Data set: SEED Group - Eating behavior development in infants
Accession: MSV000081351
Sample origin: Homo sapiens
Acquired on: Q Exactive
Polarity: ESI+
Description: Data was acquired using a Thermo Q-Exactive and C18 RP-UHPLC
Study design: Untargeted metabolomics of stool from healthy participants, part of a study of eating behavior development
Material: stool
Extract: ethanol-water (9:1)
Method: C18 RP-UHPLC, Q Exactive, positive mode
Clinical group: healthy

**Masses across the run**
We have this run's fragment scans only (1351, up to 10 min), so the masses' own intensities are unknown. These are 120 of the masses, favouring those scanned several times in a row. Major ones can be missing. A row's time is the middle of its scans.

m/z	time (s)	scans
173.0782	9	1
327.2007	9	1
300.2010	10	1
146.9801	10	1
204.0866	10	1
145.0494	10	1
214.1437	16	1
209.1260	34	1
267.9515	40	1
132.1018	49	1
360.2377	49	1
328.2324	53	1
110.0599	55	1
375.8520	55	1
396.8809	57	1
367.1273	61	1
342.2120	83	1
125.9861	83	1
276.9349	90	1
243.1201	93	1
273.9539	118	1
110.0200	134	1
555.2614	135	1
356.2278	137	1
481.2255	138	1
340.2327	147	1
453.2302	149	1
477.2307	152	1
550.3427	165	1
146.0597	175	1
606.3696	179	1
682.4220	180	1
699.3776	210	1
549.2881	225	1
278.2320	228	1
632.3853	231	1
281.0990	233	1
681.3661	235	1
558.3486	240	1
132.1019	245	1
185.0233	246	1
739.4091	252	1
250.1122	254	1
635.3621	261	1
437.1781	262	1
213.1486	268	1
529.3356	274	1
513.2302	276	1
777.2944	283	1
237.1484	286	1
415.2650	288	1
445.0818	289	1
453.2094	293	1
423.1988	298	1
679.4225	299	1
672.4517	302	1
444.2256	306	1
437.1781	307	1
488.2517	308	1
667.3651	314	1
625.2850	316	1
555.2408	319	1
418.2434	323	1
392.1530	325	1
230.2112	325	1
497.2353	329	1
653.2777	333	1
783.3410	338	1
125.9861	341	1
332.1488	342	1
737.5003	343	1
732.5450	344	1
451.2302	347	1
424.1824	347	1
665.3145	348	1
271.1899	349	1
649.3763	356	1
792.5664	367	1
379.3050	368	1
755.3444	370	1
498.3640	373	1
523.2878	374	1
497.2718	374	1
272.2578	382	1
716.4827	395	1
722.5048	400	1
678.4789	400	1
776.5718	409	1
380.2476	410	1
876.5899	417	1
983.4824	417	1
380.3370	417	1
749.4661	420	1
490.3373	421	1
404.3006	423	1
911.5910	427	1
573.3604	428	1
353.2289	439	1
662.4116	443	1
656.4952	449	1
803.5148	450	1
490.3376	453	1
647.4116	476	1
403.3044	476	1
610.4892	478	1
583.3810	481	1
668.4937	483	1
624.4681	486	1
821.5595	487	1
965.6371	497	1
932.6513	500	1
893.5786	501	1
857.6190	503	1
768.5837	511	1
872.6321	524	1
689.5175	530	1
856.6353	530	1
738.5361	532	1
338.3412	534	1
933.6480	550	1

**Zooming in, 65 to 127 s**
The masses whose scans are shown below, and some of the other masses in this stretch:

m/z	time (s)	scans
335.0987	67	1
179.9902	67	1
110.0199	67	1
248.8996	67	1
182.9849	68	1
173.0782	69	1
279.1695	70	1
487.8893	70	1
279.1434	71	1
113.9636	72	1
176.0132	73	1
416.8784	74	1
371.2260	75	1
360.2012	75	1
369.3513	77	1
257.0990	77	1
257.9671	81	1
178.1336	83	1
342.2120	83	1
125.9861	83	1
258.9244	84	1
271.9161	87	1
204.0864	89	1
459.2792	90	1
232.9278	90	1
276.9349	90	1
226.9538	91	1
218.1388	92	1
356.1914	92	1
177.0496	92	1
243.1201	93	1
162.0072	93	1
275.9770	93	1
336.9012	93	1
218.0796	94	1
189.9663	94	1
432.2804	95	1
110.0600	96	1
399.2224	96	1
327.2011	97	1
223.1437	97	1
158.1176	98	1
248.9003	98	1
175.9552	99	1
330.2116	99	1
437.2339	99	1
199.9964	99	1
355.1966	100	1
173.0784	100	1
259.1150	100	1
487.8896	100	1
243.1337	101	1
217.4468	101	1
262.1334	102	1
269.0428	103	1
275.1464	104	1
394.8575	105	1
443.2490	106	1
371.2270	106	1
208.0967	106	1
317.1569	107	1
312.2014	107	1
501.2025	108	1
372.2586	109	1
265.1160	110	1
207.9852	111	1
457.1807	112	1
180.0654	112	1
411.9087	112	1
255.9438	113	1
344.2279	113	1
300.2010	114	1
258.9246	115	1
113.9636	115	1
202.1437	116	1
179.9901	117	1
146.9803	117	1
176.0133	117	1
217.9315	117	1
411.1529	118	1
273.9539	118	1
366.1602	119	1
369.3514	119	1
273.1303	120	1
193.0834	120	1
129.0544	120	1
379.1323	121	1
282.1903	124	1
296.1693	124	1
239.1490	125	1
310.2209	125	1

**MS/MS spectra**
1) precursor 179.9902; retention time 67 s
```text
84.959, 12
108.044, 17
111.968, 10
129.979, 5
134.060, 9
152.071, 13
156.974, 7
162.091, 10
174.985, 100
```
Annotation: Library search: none. No formula scored well.

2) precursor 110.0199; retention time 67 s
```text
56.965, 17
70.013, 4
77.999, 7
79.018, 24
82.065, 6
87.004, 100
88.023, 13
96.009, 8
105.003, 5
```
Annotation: Likely inorganic or metal-containing ion. A better scan would help confirm this.

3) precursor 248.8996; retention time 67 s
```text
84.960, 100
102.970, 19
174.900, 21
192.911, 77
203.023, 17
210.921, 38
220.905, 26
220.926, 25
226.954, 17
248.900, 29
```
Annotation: Likely inorganic or metal-containing ion.

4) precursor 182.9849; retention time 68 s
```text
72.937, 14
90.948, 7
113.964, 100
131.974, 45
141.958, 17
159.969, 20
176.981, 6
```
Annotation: Likely inorganic or metal-containing ion.

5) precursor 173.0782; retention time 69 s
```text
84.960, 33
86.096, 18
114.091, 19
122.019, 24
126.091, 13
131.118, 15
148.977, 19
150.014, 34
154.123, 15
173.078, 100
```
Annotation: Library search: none. No formula scored well.

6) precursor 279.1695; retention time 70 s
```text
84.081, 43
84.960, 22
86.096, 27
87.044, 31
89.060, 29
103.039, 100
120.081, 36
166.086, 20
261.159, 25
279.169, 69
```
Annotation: Likely formula C15H22N2O3 ([M+H]+, ion C15H23N2O3+). A better scan would help confirm this.
Fragment ions:
- 84.081 C5H10N+
- 86.096 C5H12N+
- 87.044 C4H7O2+
- 103.039 C4H7O3+
- 120.081 C8H10N+
- 166.086 C9H12NO2+
- 261.159 C15H21N2O2+ (loss of H2O)
- 279.169 C15H23N2O3+ (precursor)
Possible structures for C15H22N2O3 [M+H]+ (probability):
- H-Leu-Phe-OH, CC(C)CC(N)C(=O)NC(Cc1ccccc1)C(=O)O 9%
- H-Ile-Phe, CCC(C)C(N)C(=O)NC(Cc1ccccc1)C(=O)O 5%
- none of these 86%

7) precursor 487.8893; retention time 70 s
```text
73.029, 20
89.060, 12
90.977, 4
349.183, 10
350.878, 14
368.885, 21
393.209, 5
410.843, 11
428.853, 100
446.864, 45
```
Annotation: Likely inorganic or metal-containing ion.

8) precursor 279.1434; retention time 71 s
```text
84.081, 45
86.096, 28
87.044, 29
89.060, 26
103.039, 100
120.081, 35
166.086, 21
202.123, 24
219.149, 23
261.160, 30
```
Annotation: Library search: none. No formula scored well. Fragments with one fitting formula: 120.081 C8H10N+, 103.039 C4H7O3+, 89.060 C4H9O2+, 87.044 C4H7O2+, 86.096 C5H12N+, 84.081 C5H10N+.

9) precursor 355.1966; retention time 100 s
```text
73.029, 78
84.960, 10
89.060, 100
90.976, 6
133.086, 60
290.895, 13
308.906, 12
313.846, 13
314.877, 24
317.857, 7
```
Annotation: Likely formula C15H30O9 ([M+H]+, ion C15H31O9+).
Fragment ions:
- 73.029 C3H5O2+
- 89.060 C4H9O2+
Possible structures for C15H30O9 [M+H]+ (probability):
- O=C(O)CCOCCOCCOCCOCCOCCOCCO 27%
- O=COCCOCCOCCOCCOCCOCCOCCO (in silico) 12%
- none of these 61%

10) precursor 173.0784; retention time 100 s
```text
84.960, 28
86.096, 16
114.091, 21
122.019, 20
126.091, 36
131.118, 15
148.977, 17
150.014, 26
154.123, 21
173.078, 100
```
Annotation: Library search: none. No formula scored well.

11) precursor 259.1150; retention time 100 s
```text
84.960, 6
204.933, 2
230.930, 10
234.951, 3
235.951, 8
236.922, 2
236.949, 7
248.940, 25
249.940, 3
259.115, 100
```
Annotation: Likely inorganic or metal-containing ion.

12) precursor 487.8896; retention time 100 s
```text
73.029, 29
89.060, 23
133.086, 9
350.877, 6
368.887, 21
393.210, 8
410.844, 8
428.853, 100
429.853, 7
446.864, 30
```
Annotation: Likely inorganic or metal-containing ion.

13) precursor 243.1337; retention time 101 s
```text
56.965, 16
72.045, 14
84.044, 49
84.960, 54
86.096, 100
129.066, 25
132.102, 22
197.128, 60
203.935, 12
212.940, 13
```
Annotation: Likely formula C11H18N2O4 ([M+H]+, ion C11H19N2O4+). A better scan would help confirm this.
Fragment ions:
- 72.045 C3H6NO+
- 84.044 C4H6NO+
- 86.096 C5H12N+
- 129.066 C5H9N2O2+
- 132.102 C6H14NO2+
- 197.128 C10H17N2O2+ (loss of CH2O2)
Possible structures for C11H18N2O4 [M+H]+ (probability):
- 3-(5-butan-2-yl-3,6-dioxopiperazin-2-yl)propanoic acid, CCC(C)C1NC(=O)C(CCC(=O)O)NC1=O 7%
- PyroglutamylIsoleucine, CCC(C)C(NC(=O)C1CCC(=O)N1)C(=O)O 5%
- Pyroglutamylleucine, CC(C)CC(NC(=O)C1CCC(=O)N1)C(=O)O 5%
- none of these 83%

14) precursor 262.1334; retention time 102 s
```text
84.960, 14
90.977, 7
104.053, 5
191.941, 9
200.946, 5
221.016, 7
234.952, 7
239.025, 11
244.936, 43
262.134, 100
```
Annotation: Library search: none. No formula scored well.

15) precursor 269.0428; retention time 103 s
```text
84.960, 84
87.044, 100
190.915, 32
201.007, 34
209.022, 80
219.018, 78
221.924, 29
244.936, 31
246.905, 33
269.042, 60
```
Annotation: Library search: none. No formula scored well. Mass differences fit C2H4O2 to 209.022. Fragments with one fitting formula: 87.044 C4H7O2+.

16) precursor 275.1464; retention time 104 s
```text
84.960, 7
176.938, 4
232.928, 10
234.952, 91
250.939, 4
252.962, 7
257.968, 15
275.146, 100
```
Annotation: Likely inorganic or metal-containing ion.

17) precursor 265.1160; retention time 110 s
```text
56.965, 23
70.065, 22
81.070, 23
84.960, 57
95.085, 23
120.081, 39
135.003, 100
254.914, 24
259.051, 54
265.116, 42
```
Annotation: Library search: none. No formula scored well. Fragments with one fitting formula: 120.081 C8H10N+, 95.085 C7H11+, 81.070 C6H9+, 70.065 C4H8N+.

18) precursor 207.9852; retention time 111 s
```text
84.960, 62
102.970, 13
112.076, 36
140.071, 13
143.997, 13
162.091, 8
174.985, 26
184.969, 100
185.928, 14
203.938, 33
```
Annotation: Reads as calcium adduct ion (CaC6H6N3OS+).

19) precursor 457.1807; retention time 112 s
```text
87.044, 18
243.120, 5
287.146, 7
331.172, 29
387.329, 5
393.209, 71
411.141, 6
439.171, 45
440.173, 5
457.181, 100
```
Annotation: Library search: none. Ranked ion formulas (unconfirmed): C16H35NaO11P+, score 0.30; C22H34O6PS+, score 0.09. Mass differences fit H2O to 439.171. Fragments with one fitting formula: 87.044 C4H7O2+.

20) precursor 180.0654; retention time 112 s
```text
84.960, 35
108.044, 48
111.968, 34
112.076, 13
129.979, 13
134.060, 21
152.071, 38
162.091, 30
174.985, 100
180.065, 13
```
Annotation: Tentative composition C9H10NO3+. Much of the strong signal is not assigned to this ion.

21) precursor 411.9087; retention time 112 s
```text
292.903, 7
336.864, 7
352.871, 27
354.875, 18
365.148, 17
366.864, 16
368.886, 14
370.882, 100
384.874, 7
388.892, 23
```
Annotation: Likely inorganic or metal-containing ion.

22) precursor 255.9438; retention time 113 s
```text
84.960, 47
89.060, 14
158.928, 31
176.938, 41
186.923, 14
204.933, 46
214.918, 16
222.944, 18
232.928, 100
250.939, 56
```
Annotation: Likely inorganic or metal-containing ion.

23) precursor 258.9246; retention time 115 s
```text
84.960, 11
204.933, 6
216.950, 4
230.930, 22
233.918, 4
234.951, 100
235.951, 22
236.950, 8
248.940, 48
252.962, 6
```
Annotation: Likely inorganic or metal-containing ion.

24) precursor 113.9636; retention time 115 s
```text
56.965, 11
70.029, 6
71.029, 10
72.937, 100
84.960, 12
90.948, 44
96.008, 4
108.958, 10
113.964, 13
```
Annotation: Reads as iron adduct ion (FeC2H4NO+).

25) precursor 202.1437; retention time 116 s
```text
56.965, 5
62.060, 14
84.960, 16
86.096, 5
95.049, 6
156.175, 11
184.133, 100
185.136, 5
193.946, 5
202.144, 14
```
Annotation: Tentative composition C10H20NO3+.
Fragment ions:
- 62.060 C2H8NO+
- 86.096 C5H12N+
- 95.049 C6H7O+
- 184.133 C10H18NO2+ (loss of H2O)
- 202.144 C10H20NO3+ (precursor)

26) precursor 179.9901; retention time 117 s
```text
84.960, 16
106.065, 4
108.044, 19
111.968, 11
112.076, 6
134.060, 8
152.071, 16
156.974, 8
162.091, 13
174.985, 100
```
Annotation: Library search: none. No formula scored well.

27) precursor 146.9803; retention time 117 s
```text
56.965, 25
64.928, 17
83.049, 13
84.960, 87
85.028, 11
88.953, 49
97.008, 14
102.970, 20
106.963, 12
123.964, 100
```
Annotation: Likely inorganic or metal-containing ion. A better scan would help confirm this.

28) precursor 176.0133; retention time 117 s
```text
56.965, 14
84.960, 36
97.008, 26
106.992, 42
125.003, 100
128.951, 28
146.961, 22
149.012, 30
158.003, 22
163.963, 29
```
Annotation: Reads as calcium adduct ion (CaC6H6N3O+).

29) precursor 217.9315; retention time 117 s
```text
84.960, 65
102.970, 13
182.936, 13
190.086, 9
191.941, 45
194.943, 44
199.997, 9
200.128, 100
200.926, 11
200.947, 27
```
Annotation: Likely inorganic or metal-containing ion.

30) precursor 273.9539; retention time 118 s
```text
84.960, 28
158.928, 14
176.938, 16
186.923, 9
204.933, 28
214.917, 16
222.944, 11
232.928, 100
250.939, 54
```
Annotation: Likely inorganic or metal-containing ion.

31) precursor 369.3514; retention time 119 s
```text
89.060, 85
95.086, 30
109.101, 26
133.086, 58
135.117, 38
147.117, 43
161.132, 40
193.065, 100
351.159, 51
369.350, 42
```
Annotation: Tentative composition C27H45+.

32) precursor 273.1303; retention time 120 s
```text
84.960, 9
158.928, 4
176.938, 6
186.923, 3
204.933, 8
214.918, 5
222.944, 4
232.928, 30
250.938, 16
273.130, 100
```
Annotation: Likely inorganic or metal-containing ion.

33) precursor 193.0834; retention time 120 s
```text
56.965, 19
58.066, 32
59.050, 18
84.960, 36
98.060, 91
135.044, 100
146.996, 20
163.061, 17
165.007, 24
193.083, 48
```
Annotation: The ion is C9H14NaO3+. This ion alone may not settle the call. Much of the strong signal is not assigned to this ion.

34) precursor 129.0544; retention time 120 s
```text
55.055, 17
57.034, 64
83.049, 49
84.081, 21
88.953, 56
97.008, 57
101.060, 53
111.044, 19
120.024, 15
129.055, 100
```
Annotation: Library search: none. No formula scored well. Mass differences fit H2O to 111.044, CO to 101.060, CH2O2 to 83.049, C2H2O3 to 55.055. Fragments with one fitting formula: 111.044 C6H7O2+, 101.060 C5H9O2+, 83.049 C5H7O+, 57.034 C3H5O+, 55.055 C4H7+.

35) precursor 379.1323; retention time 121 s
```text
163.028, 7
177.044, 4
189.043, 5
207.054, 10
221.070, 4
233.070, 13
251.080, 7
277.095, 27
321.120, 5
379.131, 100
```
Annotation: Likely metal adduct ion.

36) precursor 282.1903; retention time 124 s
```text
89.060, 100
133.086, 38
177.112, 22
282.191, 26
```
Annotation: [M+NH4]+ of C12H24O6, probably 18-Crown-6, C1COCCOCCOCCOCCOCCO1. Class: Organooxygen compounds.
Fragment ions:
- 89.060 C4H9O2+
- 177.112 C8H17O4+
- 282.191 C12H28NO6+ (precursor)
Possible structures for C12H24O6 [M+NH4]+ (probability):
- 18-Crown-6, C1COCCOCCOCCOCCOCCO1 79%
- none of these 21%

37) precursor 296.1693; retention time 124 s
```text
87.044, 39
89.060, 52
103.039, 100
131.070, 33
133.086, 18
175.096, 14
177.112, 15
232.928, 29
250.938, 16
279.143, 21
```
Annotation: [M+NH4]+ of C12H22O7; best candidate, uncertain: 1,4,7,10,13,16-hexaoxacyclooctadecan-2-one, O=C1COCCOCCOCCOCCOCCO1.
Fragment ions:
- 87.044 C4H7O2+
- 89.060 C4H9O2+
- 103.039 C4H7O3+
- 131.070 C6H11O3+
- 175.096 C8H15O4+
- 177.112 C8H17O4+
- 279.143 C12H23O7+ (loss of NH3)
Possible structures for C12H22O7 [M+NH4]+ (probability):
- 1,4,7,10,13,16-hexaoxacyclooctadecan-2-one, O=C1COCCOCCOCCOCCOCCO1 64%
- none of these 36%

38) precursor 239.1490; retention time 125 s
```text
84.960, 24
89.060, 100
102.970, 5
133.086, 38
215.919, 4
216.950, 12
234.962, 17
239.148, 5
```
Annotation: [M+H]+ of C10H22O6, probably pentaethylene glycol, OCCOCCOCCOCCOCCO. Class: Organooxygen compounds.
Fragment ions:
- 89.060 C4H9O2+ (piece *CCOCCO)
- 239.148 C10H23O6+ (precursor)
Possible structures for C10H22O6 [M+H]+ (probability):
- pentaethylene glycol, OCCOCCOCCOCCOCCO 86%
- none of these 14%

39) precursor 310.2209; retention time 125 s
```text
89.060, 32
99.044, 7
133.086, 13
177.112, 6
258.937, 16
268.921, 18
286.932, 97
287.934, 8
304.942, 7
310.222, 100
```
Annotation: Tentative composition C14H32NO6+. A better scan would help confirm this.

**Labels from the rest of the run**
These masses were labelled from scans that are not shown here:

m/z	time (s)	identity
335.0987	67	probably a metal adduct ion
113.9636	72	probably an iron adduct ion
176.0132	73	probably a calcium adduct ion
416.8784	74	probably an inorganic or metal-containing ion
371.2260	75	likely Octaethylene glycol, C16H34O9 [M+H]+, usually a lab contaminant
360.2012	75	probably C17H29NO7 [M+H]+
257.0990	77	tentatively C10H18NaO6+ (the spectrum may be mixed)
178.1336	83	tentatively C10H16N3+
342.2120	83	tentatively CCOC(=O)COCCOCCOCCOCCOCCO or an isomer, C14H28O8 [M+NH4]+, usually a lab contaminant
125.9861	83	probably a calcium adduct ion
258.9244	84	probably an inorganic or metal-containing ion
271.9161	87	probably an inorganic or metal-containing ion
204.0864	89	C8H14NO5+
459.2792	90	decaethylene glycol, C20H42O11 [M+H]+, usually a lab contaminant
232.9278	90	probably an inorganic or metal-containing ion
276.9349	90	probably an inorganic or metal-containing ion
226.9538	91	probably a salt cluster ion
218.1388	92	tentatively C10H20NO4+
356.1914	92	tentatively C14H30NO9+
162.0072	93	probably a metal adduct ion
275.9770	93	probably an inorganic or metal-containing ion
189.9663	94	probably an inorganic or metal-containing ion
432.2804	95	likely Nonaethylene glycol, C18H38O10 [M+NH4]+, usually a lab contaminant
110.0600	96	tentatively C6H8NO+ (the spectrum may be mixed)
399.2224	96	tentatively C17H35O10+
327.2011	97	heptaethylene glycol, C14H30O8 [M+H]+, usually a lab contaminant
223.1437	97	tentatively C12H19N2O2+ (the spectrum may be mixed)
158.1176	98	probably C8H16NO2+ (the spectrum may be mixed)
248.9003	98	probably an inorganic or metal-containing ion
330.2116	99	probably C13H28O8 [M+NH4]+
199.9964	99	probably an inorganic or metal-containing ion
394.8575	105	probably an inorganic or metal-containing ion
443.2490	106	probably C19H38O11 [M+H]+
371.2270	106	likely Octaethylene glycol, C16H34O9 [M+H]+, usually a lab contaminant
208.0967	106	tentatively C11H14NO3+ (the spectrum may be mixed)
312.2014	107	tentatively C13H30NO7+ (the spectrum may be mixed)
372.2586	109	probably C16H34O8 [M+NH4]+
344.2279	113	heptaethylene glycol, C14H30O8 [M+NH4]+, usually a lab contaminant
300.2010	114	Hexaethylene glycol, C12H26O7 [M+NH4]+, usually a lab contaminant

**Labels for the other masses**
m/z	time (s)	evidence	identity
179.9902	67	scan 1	unlabelled
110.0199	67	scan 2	probably an inorganic or metal-containing ion
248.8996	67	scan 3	probably an inorganic or metal-containing ion
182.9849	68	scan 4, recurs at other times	probably an inorganic or metal-containing ion (perhaps background, or a peak's tail)
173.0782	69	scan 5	unlabelled
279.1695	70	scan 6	probably C15H22N2O3 [M+H]+
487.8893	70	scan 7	probably an inorganic or metal-containing ion
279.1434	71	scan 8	unlabelled
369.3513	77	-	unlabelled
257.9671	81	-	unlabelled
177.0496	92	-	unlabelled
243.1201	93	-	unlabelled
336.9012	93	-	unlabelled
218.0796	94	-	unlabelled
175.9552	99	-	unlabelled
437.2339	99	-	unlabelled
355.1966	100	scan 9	probably C15H30O9 [M+H]+
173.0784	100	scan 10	unlabelled
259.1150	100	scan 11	probably an inorganic or metal-containing ion
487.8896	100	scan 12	probably an inorganic or metal-containing ion
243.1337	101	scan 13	probably C11H18N2O4 [M+H]+
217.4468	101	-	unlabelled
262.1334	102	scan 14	unlabelled
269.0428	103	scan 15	unlabelled
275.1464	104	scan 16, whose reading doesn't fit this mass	unlabelled
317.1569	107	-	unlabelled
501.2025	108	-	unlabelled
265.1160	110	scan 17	unlabelled
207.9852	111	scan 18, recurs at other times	probably a calcium adduct ion (perhaps background, or a peak's tail)
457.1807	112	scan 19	unlabelled
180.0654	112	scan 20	tentatively C9H10NO3+ (the spectrum may be mixed)
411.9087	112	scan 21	probably an inorganic or metal-containing ion
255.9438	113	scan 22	probably an inorganic or metal-containing ion
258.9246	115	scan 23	probably an inorganic or metal-containing ion
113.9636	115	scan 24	probably an iron adduct ion
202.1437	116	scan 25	tentatively C10H20NO3+
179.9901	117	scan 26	unlabelled
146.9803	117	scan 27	probably an inorganic or metal-containing ion
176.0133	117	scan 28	probably a calcium adduct ion
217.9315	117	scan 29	probably an inorganic or metal-containing ion
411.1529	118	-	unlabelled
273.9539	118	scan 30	probably an inorganic or metal-containing ion
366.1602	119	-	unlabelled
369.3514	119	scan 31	tentatively C27H45+
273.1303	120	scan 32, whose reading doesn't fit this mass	unlabelled
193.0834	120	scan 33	probably C9H14NaO3+ (the spectrum may be mixed)
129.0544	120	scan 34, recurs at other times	unlabelled (perhaps background, or a peak's tail)
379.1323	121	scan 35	probably a metal adduct ion
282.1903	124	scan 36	likely 18-Crown-6, C12H24O6 [M+NH4]+, usually a lab contaminant
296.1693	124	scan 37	tentatively 1,4,7,10,13,16-hexaoxacyclooctadecan-2-one, C12H22O7 [M+NH4]+, usually a lab contaminant
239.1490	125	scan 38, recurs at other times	likely pentaethylene glycol, C10H22O6 [M+H]+, usually a lab contaminant (perhaps background, or a peak's tail)
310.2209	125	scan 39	tentatively C14H32NO6+